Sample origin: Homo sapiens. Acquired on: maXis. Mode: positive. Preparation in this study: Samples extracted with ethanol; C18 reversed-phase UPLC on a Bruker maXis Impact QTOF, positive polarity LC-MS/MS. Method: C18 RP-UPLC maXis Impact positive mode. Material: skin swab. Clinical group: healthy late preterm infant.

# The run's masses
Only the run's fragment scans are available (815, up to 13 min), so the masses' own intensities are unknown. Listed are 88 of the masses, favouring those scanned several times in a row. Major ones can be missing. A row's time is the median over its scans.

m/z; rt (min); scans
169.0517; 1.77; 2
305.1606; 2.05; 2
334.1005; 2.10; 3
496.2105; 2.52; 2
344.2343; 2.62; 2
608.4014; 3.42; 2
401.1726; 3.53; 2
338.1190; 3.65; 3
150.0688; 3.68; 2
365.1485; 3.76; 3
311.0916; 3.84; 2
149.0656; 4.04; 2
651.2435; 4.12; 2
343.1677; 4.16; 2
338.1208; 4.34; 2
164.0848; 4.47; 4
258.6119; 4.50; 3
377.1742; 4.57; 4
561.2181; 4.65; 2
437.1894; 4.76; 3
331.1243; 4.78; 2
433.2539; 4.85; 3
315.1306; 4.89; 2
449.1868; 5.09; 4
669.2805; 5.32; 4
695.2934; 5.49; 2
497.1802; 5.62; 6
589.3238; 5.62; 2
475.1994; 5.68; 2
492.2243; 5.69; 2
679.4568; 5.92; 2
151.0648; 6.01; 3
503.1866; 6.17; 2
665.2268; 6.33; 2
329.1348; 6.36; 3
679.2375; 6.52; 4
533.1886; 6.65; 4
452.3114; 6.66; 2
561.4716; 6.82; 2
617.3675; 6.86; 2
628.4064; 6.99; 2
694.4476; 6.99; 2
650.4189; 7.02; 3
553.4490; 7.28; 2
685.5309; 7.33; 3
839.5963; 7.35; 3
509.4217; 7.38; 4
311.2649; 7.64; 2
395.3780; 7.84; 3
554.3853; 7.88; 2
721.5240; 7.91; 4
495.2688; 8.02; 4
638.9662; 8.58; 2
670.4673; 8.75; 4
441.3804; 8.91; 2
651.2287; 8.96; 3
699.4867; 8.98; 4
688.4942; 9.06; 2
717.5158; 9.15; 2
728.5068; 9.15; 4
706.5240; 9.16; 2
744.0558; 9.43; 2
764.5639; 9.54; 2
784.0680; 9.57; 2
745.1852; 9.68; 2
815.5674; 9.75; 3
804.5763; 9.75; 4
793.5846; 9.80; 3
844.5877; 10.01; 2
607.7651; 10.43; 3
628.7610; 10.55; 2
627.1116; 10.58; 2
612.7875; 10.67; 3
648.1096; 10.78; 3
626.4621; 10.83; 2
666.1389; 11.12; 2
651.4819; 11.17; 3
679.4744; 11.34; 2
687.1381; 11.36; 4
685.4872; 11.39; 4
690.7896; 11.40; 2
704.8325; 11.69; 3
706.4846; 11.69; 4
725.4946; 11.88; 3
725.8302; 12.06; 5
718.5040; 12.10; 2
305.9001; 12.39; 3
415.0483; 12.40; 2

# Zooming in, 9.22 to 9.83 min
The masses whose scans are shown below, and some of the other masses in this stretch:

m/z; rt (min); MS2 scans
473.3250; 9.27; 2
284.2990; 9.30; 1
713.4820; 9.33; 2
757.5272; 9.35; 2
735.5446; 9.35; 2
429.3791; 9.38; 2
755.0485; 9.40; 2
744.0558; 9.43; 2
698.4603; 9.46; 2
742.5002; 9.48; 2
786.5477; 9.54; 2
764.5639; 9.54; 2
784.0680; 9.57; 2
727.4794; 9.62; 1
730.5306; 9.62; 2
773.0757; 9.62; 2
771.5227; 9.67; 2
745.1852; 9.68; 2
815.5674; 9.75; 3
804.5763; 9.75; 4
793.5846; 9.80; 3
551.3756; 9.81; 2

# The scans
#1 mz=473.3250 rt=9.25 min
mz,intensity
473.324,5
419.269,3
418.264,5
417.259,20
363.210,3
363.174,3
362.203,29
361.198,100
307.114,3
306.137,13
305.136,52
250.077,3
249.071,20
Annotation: Neutral losses: C4H8 to 417.259. Formula: undetermined. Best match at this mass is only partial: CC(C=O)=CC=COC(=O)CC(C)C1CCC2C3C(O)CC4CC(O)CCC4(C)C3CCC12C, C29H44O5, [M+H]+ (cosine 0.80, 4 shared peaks).

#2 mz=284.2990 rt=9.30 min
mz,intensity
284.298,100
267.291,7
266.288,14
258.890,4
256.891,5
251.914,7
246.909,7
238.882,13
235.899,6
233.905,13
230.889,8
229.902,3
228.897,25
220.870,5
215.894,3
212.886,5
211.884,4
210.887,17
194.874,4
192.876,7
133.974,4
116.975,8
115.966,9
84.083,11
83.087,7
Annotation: Likely inorganic or metal-containing ion. This scan alone may not settle the call. (p = 0.76)

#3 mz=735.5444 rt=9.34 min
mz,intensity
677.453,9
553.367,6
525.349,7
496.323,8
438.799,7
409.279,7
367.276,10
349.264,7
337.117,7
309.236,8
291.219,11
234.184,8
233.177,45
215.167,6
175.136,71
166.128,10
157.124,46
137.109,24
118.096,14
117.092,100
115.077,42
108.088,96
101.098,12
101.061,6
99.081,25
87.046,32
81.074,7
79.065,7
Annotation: Ion formula probably C42H76N2O6P+. This scan alone may not settle the call. (p = 0.85).
Assigned peaks: 99.081 C6H11O+; 101.061 C5H9O2+; 101.098 C6H13O+; 115.077 C6H11O2+; 117.092 C6H13O2+; 157.124 C9H17O2+; 409.279 C19H42N2O5P+; 496.323 C27H47NO5P+; 525.349 C28H50N2O5P+; 553.367 C31H54O6P+

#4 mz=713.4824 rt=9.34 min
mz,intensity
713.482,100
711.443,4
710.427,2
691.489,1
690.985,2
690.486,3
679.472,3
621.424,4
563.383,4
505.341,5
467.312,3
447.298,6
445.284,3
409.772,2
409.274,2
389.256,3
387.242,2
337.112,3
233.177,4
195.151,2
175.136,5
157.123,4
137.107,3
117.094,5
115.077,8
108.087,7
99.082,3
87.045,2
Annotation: By mass alone: 115.077 C6H11O2+, 87.045 C4H7O2+. Formula: undetermined. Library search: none.

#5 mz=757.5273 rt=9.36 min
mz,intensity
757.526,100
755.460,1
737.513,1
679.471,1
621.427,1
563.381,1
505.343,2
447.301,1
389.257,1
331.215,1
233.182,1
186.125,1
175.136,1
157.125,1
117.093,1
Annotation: Ion formula probably C42H75N2NaO6P+. This ion alone may not settle the call. (p = 0.88).
Assigned peaks: 117.093 C6H13O2+; 186.125 C11H17NNa+; 757.526 C42H75N2NaO6P+ (precursor)

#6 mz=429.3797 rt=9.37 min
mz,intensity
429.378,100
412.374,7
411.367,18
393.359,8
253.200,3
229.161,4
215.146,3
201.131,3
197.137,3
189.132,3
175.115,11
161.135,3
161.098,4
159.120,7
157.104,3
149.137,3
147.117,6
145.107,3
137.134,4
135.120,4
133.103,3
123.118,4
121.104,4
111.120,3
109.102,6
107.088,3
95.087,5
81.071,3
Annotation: Neutral losses: H2O to 411.367, 2 H2O to 393.359. By mass alone: 137.134 C10H17+, 123.118 C9H15+, 109.102 C8H13+, 107.088 C8H11+, 95.087 C7H11+, 81.071 C6H9+. Formula: undetermined. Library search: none.

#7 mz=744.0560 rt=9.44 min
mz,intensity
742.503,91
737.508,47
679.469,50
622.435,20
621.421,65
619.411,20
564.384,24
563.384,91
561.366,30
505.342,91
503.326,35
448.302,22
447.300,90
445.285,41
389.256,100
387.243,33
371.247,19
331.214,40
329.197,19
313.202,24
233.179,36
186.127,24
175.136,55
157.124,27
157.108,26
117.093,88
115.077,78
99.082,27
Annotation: By mass alone: 115.077 C6H11O2+, 99.082 C6H11O+. Formula: undetermined. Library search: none.

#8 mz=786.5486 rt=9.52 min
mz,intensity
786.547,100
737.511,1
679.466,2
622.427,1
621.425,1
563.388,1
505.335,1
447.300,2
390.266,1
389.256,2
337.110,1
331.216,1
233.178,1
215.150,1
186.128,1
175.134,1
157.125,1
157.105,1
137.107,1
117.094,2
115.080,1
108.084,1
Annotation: Ion formula probably C44H78NNaO7P+. This ion alone may not settle the call. (p = 0.55).
Assigned peaks: 175.134 C9H19O3+; 186.128 C13H16N+; 786.547 C44H78NNaO7P+ (precursor)

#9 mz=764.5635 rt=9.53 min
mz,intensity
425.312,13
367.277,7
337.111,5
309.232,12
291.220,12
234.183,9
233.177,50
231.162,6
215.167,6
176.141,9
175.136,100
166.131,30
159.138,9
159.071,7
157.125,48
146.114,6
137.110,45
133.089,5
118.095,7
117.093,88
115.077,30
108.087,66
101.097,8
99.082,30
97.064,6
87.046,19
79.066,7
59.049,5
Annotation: A weak lead: PC O-36:6, C44H78NO7P, [M+H]+. This scan alone may not settle the call. (p = 0.62).
Assigned peaks: 59.049 C3H7O+; 87.046 C4H7O2+; 97.064 C6H9O+; 99.082 C6H11O+; 101.097 C6H13O+; 115.077 C6H11O2+; 117.093 C6H13O2+; 159.138 C9H19O2+

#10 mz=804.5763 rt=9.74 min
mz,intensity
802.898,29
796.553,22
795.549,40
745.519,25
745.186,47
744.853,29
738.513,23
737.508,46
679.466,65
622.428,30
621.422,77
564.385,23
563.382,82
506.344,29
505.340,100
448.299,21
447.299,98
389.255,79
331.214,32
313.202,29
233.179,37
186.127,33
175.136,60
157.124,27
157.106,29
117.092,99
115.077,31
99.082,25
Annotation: By mass alone: 99.082 C6H11O+. Formula: undetermined. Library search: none.

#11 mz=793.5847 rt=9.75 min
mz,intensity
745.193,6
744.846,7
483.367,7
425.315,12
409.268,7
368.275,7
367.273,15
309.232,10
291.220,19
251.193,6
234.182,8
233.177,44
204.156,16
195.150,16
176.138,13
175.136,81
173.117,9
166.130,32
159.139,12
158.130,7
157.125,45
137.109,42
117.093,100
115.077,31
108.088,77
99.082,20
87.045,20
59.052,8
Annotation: By mass alone: 137.109 C8H13N2+, 99.082 C6H11O+, 87.045 C4H7O2+. Formula: undetermined. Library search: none.

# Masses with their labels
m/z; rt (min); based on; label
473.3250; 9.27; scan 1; unknown
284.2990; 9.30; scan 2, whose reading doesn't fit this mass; unknown
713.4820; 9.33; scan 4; unknown
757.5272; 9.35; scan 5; tentatively C42H75N2NaO6P+
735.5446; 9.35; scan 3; tentatively C42H76N2O6P+
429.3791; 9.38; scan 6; unknown
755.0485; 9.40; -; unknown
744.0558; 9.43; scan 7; unknown
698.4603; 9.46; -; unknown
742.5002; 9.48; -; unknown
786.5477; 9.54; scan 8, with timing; probably [M+Na]+ of the molecule that gives 764.5639 (tentatively PC O-36:6)
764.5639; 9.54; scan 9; tentatively PC O-36:6, C44H78NO7P [M+H]+
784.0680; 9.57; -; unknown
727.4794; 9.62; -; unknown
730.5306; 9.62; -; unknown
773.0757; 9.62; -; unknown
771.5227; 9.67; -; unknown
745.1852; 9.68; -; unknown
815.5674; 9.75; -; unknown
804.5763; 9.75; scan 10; unknown
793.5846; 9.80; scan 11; unknown
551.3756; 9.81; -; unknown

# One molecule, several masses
- At 9.54 min, 2 masses probably come from one molecule, tentatively PC O-36:6 (C44H78NO7P): 764.5639 [M+H]+ and 786.5477 [M+Na]+.